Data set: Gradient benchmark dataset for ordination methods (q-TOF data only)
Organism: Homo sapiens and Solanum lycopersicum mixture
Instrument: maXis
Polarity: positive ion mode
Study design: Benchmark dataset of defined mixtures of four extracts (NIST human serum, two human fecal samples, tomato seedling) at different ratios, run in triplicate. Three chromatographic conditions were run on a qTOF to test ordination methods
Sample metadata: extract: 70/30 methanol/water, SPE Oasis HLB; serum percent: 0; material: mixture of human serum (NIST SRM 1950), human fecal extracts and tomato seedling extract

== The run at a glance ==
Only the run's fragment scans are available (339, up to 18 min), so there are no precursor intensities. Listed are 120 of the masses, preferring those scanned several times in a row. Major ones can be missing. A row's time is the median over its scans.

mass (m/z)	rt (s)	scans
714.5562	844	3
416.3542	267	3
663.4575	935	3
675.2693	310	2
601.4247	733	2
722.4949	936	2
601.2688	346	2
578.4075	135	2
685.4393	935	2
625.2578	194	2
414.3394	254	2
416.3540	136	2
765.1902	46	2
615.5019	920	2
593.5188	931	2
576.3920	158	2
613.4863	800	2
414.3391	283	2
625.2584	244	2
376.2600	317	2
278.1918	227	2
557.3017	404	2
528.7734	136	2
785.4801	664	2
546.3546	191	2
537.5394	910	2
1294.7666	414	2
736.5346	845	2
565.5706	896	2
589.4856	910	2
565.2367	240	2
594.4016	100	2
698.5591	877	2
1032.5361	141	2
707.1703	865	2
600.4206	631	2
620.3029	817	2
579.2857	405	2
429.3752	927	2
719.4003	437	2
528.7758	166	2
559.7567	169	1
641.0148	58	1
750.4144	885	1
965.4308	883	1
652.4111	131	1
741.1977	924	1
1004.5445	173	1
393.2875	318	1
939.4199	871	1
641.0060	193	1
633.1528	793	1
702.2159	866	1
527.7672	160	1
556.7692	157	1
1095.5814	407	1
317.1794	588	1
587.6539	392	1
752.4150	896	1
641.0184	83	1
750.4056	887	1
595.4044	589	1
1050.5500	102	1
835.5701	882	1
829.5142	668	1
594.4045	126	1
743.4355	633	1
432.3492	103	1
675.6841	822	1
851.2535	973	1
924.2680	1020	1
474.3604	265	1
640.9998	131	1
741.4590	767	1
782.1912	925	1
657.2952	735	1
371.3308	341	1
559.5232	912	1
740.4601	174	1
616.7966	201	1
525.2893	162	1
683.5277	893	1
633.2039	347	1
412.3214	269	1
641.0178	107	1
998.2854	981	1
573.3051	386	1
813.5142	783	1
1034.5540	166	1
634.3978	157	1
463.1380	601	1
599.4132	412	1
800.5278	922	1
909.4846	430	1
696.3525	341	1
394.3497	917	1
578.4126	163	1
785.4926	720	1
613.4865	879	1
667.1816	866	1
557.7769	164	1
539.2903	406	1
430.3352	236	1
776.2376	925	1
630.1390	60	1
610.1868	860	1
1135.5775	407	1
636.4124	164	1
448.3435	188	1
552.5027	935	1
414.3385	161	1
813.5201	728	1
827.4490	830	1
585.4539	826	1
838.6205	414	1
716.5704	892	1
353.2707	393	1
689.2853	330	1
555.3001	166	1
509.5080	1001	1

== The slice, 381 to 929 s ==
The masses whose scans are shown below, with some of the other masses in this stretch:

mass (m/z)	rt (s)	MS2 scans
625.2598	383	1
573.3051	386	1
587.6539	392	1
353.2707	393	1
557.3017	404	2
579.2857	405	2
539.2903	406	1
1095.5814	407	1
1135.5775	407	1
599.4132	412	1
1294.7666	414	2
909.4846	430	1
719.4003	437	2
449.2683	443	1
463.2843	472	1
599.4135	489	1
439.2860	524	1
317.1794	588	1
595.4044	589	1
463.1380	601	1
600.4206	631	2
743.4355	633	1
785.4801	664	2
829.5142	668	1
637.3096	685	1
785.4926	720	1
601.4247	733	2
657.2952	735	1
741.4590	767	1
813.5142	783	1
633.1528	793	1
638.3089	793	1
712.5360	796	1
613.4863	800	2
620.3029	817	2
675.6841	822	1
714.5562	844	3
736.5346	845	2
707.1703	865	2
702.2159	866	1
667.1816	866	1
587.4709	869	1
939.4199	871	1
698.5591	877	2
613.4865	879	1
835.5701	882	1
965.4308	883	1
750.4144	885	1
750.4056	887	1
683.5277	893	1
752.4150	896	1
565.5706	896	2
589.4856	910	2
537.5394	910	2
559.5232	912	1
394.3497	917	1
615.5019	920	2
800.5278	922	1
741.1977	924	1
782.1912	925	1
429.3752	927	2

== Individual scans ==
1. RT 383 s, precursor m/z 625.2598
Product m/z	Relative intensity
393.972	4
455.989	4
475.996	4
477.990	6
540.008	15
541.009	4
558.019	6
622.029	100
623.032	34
Best ion formula, uncertain: C36H37N2O8+. Much of the strong signal is not assigned to this ion.

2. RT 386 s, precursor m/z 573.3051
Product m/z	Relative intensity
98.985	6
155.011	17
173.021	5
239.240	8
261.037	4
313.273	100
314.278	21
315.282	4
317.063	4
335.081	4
Likely the lipid LPI 16:0 (C25H49O12P, [M+H]+).
Peak formulas, by exact mass: 313.273 = C19H37O3+; 239.240 = C16H31O+; 155.011 = C3H8O5P+; 98.985 = H4O4P+

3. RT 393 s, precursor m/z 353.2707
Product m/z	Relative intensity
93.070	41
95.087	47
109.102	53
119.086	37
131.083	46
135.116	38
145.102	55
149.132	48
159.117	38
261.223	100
Likely formula C21H36O4 ([M+H]+, ion C21H37O4+). A better scan would help confirm this.
Peak formulas, by exact mass: 261.223 = C18H29O+ (loss of C3H8O3); 159.117 = C12H15+; 149.132 = C11H17+; 145.102 = C11H13+; 135.116 = C10H15+; 119.086 = C9H11+; 109.102 = C8H13+; 95.087 = C7H11+; 93.070 = C7H9+

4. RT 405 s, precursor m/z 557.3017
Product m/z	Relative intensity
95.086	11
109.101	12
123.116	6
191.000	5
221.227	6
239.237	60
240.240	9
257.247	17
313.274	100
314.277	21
A weak lead: SQMG 16:0, C25H48O11S, [M+H]+.
Peak formulas, by exact mass: 313.274 = C19H37O3+; 257.247 = C16H33O2+; 239.237 = C16H31O+; 221.227 = C16H29+; 191.000 = C6H7O5S+; 123.116 = C9H15+; 109.101 = C8H13+; 95.086 = C7H11+

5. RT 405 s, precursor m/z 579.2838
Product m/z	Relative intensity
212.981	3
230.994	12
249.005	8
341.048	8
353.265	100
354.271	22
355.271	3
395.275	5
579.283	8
Elutes with scan 4, and together they fit one molecule, C25H48O11S, as [M+H]+ there and [M+Na]+ here. A weak lead: SQMG 16:0, C25H48O11S, [M+Na]+.
Peak formulas, by exact mass: 579.283 = C25H48NaO11S+ precursor; 341.048 = C9H18NaO10S+

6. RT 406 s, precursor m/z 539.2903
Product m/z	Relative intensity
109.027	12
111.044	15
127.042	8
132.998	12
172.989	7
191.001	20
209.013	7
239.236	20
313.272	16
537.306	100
Ion formula C25H47O10S+; adduct and structure open. This ion alone may not settle the call.

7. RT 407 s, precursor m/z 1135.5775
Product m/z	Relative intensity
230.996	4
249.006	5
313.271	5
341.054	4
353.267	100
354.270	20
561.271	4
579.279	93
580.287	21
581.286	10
Comes out with scan 4, and together they fit one molecule, C25H48O11S, as [M+H]+ there and [2M+Na]+ here. So this ion is probably C50H96NaO22S2+.

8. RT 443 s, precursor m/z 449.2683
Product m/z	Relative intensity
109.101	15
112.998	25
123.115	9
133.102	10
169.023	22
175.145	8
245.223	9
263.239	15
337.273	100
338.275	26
[M+H]+ of C22H41O7P; a weak lead is CCCCCC=CCC=CCCCCCCCC(=O)OCC(O)COP(=O)(O)OC or something close to it. A better scan would help confirm this.
Peak formulas, by exact mass: 337.273 = C21H37O3+ (loss of CH5O4P); 263.239 = C18H31O+ (loss of C4H11O6P); 133.102 = C10H13+; 123.115 = C9H15+; 112.998 = CH6O4P+; 109.101 = C8H13+

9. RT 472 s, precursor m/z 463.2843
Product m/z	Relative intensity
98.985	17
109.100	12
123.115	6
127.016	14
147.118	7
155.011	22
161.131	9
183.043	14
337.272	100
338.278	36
[M+H]+ of C23H43O7P; a weak lead is CCCCCC=CCC=CCCCCCCCC(=O)OCC(O)COP(=O)(O)OCC or something close to it.
Peak formulas, by exact mass: 337.272 = C21H37O3+ (loss of C2H7O4P); 161.131 = C12H17+; 155.011 = C3H8O5P+; 147.118 = C11H15+; 127.016 = C2H8O4P+; 123.115 = C9H15+; 109.100 = C8H13+; 98.985 = H4O4P+
Structure candidates for C23H43O7P [M+H]+, most likely first: CCCCCC=CCC=CCCCCCCCC(=O)OCC(O)COP(=O)(O)OCC, p=23%; CCCCCC=CCC=CCCCCCCCC(=O)OC(CO)COP(=O)(O)OCC (in silico), p=5%; something else, p=72%

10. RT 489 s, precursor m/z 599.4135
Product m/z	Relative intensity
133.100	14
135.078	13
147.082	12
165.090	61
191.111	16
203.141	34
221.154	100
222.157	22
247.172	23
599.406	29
Best ion formula, uncertain: C40H55O4+. Class: Prenol lipids.
Peak formulas, by exact mass: 599.406 = C40H55O4+ precursor; 221.154 = C14H21O2+; 203.141 = C14H19O+; 165.090 = C10H13O2+; 147.082 = C10H11O+; 133.100 = C10H13+

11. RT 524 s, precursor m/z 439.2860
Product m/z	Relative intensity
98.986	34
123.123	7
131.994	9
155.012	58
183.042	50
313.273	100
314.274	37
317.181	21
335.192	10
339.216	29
[M+H]+ of C21H43O7P; a weak lead is CCCCCCCCCCCCCCCC(=O)OCC(O)COP(=O)(O)OCC or something close to it. A better scan would help confirm this.
Peak formulas, by exact mass: 313.273 = C19H37O3+ (loss of C2H7O4P); 98.986 = H4O4P+

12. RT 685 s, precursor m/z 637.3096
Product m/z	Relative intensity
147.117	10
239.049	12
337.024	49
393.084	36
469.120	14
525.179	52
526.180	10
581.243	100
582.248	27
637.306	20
Best ion formula, uncertain: C33H51O8P2+.
Peak formulas, by exact mass: 637.306 = C33H51O8P2+ precursor; 581.243 = C29H43O8P2+ (loss of C4H8); 525.179 = C25H35O8P2+ (loss of C8H16); 469.120 = C21H27O8P2+ (loss of C12H24); 393.084 = C15H23O8P2+; 147.117 = C11H15+
Structure candidates for C33H50O8P2 [M+H]+, most likely first: CC(C)(C)c1ccc(OP2(=O)OCC3(CO2)COP(=O)(Oc2ccc(C(C)(C)C)cc2C(C)(C)C)OC3)c(C(C)(C)C)c1, p=47%; something else, p=53%

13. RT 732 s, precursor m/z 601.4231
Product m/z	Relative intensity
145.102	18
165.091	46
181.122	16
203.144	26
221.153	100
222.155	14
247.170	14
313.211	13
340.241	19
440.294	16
Best ion formula, uncertain: C40H57O4+.
Peak formulas, by exact mass: 247.170 = C16H23O2+; 221.153 = C14H21O2+; 203.144 = C14H19O+; 181.122 = C11H17O2+; 165.091 = C10H13O2+; 145.102 = C11H13+

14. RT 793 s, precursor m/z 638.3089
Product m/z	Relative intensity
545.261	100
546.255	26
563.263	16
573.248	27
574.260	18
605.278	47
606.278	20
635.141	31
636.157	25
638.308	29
Likely formula C37H40N4O6 ([M+H]+, ion C37H41N4O6+). What was isolated is the M+1 isotope of that ion.

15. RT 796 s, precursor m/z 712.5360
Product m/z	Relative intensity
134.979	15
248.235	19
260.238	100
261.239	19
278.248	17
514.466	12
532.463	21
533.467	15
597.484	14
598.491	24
Likely the lipid HexCer 34:3;O3 (C40H73NO9, [M+H]+).
Peak formulas, by exact mass: 597.484 = C39H65O4+; 533.467 = C38H61O+; 514.466 = C34H60NO2+ (loss of C6H14O7); 278.248 = C18H32NO+; 260.238 = C18H30N+; 248.235 = C17H30N+

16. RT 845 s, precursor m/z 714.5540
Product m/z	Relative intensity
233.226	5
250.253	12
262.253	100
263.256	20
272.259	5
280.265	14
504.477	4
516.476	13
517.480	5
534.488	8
Likely formula C40H75NO9 ([M+H]+, ion C40H76NO9+).
Peak formulas, by exact mass: 534.488 = C34H64NO3+ (loss of C6H12O6); 516.476 = C34H62NO2+ (loss of C6H14O7); 504.477 = C33H62NO2+; 280.265 = C18H34NO+; 272.259 = C16H34NO2+; 262.253 = C18H32N+; 250.253 = C17H32N+; 233.226 = C17H29+

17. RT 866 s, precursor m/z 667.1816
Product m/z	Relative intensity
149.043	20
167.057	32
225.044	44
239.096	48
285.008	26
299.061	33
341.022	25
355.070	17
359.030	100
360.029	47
Reads as siloxane background ion.

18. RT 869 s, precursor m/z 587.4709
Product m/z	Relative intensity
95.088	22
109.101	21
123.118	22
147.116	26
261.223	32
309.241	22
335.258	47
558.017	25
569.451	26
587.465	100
Best ion formula, uncertain: C37H63O5+.
Peak formulas, by exact mass: 587.465 = C37H63O5+ precursor; 569.451 = C37H61O4+ (loss of H2O); 335.258 = C21H35O3+; 309.241 = C19H33O3+; 261.223 = C18H29O+; 147.116 = C11H15+; 123.118 = C9H15+; 109.101 = C8H13+

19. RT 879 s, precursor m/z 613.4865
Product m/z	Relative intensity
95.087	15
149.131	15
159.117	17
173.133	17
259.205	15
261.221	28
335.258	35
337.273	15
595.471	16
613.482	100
Likely formula C39H64O5 ([M+H]+, ion C39H65O5+). A better scan would help confirm this.
Peak formulas, by exact mass: 613.482 = C39H65O5+ precursor; 595.471 = C39H63O4+ (loss of H2O); 337.273 = C21H37O3+; 335.258 = C21H35O3+; 261.221 = C18H29O+; 259.205 = C18H27O+; 173.133 = C13H17+; 159.117 = C12H15+; 149.131 = C11H17+; 95.087 = C7H11+

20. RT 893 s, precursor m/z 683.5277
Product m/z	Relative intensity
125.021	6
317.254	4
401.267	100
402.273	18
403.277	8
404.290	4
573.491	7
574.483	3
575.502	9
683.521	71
Best ion formula, uncertain: C43H71O6+. A better scan would help confirm this.
Peak formulas, by exact mass: 683.521 = C43H71O6+ precursor; 575.502 = C37H67O4+ (loss of C6H4O2); 573.491 = C37H65O4+ (loss of C6H6O2); 401.267 = C25H37O4+

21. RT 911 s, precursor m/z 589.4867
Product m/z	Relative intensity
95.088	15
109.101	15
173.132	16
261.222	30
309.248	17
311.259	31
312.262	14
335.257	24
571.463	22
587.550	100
Best ion formula, uncertain: C37H65O5+.
Peak formulas, by exact mass: 335.257 = C21H35O3+; 311.259 = C19H35O3+; 261.222 = C18H29O+; 173.132 = C13H17+; 109.101 = C8H13+

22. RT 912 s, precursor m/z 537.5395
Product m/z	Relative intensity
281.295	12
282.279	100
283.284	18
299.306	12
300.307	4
[M+H]+ of C34H68N2O2; a weak lead is N-[2-(hexadecanoylamino)ethyl]hexadecanamide, CCCCCCCCCCCCCCCC(=O)NCCNC(=O)CCCCCCCCCCCCCCC or something close to it.
Peak formulas, by exact mass: 299.306 = C18H39N2O+; 282.279 = C18H36NO+; 281.295 = C18H37N2+
Structure candidates for C34H68N2O2 [M+H]+, most likely first: N-[2-(hexadecanoylamino)ethyl]hexadecanamide, CCCCCCCCCCCCCCCC(=O)NCCNC(=O)CCCCCCCCCCCCCCC, p=50%; something else, p=50%

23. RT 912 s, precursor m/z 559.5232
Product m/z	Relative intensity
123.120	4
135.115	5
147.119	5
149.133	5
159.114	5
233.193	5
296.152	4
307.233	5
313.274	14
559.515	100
Appears at about the same time as scan 22, and the two masses fit one molecule, C34H68N2O2, as [M+H]+ there and [M+Na]+ here. [M+Na]+ of C34H68N2O2; a weak lead is N-[2-(hexadecanoylamino)ethyl]hexadecanamide, CCCCCCCCCCCCCCCC(=O)NCCNC(=O)CCCCCCCCCCCCCCC or something close to it. This ion alone may not settle the call.
Peak formulas, by exact mass: 559.515 = C34H68N2NaO2+ precursor; 307.233 = C16H32N2NaO2+; 149.133 = C11H17+

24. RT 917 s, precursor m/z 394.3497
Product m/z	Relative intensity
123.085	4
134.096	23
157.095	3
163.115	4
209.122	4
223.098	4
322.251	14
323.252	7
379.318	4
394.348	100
Likely DODPA, CC(C)(C)CC(C)(C)c1ccc(Nc2ccc(C(C)(C)CC(C)(C)C)cc2)cc1 or a close isomer (C28H43N, [M+H]+). Class: Benzene and substituted derivatives. A better scan would help confirm this.
Peak formulas, by exact mass: 394.348 = C28H44N+ precursor; 322.251 = C23H32N+ (loss of C5H12); 134.096 = C9H12N+
Structure candidates for C28H43N [M+H]+, most likely first: DODPA, CC(C)(C)CC(C)(C)c1ccc(Nc2ccc(C(C)(C)CC(C)(C)C)cc2)cc1, p=43%; CCCCCC(C)(C)c1ccc(Nc2ccc(C(C)(C)CCCCC)cc2)cc1, p=9%; CCCC(C)C(C)(C)c1ccc(Nc2ccc(C(C)(C)C(C)CCC)cc2)cc1, p=3%; something else, p=45%

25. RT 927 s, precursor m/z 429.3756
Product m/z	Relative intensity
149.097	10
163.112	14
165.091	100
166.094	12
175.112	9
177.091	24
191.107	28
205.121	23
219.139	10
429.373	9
Likely formula C29H48O2 ([M+H]+, ion C29H49O2+). Class: Prenol lipids.
Peak formulas, by exact mass: 429.373 = C29H49O2+ precursor; 219.139 = C14H19O2+; 205.121 = C13H17O2+; 191.107 = C12H15O2+; 177.091 = C11H13O2+; 175.112 = C12H15O+; 165.091 = C10H13O2+; 163.112 = C11H15O+; 149.097 = C10H13O+

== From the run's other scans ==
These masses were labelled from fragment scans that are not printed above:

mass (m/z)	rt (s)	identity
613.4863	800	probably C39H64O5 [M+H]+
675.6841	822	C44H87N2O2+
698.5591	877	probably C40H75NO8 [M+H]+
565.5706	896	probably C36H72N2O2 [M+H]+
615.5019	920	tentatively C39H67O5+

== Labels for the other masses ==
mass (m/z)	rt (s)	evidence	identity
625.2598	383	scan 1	tentatively C36H37N2O8+ (the spectrum may be mixed)
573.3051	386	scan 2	likely LPI 16:0, C25H49O12P [M+H]+
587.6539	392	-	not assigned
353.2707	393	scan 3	probably C21H36O4 [M+H]+
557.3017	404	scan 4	tentatively SQMG 16:0, C25H48O11S [M+H]+
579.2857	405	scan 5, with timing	probably [M+Na]+ of the molecule that gives 557.3017 (tentatively SQMG 16:0)
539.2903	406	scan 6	probably C25H47O10S+
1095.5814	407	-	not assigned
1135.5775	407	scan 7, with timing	probably [2M+Na]+ of the molecule that gives 557.3017 (tentatively SQMG 16:0)
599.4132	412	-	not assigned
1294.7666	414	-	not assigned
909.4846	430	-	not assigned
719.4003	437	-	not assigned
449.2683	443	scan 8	tentatively CCCCCC=CCC=CCCCCCCCC(=O)OCC(O)COP(=O)(O)OC or an isomer, C22H41O7P [M+H]+
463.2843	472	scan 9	tentatively CCCCCC=CCC=CCCCCCCCC(=O)OCC(O)COP(=O)(O)OCC or an isomer, C23H43O7P [M+H]+
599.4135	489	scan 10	tentatively C40H55O4+
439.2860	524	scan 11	tentatively CCCCCCCCCCCCCCCC(=O)OCC(O)COP(=O)(O)OCC or an isomer, C21H43O7P [M+H]+
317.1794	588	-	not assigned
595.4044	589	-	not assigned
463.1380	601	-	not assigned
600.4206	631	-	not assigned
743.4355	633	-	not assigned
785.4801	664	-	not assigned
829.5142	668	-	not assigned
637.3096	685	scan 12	tentatively C33H51O8P2+
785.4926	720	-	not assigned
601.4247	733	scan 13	tentatively C40H57O4+
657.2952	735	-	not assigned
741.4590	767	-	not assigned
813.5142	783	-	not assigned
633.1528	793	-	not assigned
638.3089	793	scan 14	perhaps an isotope peak of C37H41N4O6+
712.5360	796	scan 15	likely HexCer 34:3;O3, C40H73NO9 [M+H]+
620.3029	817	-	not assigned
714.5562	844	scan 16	probably C40H75NO9 [M+H]+
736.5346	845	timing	probably [M+Na]+ of the molecule that gives 714.5562 (C40H75NO9)
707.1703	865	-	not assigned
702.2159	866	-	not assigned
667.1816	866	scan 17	probably a siloxane background ion
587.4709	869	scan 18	tentatively C37H63O5+
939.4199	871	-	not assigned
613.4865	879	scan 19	probably C39H64O5 [M+H]+
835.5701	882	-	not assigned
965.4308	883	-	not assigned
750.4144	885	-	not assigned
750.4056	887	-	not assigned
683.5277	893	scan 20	tentatively C43H71O6+
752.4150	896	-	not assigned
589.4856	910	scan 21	tentatively C37H65O5+
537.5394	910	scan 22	tentatively N-[2-(hexadecanoylamino)ethyl]hexadecanamide or an isomer, C34H68N2O2 [M+H]+, usually a lab contaminant
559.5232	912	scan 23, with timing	probably [M+Na]+ of the molecule that gives 537.5394 (tentatively N-[2-(hexadecanoylamino)ethyl]hexadecanamide or an isomer), usually a lab contaminant
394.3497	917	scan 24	likely DODPA or an isomer, C28H43N [M+H]+, usually a lab contaminant
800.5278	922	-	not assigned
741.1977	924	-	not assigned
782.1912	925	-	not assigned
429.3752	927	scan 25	probably C29H48O2 [M+H]+

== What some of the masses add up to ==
- At 404 s, 3 masses probably come from one molecule, tentatively SQMG 16:0 (C25H48O11S): 557.3017 [M+H]+, 579.2857 [M+Na]+ and 1135.5775 [2M+Na]+.
- At 844 s, 2 masses probably come from one molecule, C40H75NO9: 714.5562 [M+H]+ and 736.5346 [M+Na]+.
- At 910 s, 2 masses probably come from one molecule, tentatively N-[2-(hexadecanoylamino)ethyl]hexadecanamide or an isomer (C34H68N2O2), usually a lab contaminant: 537.5394 [M+H]+ and 559.5232 [M+Na]+.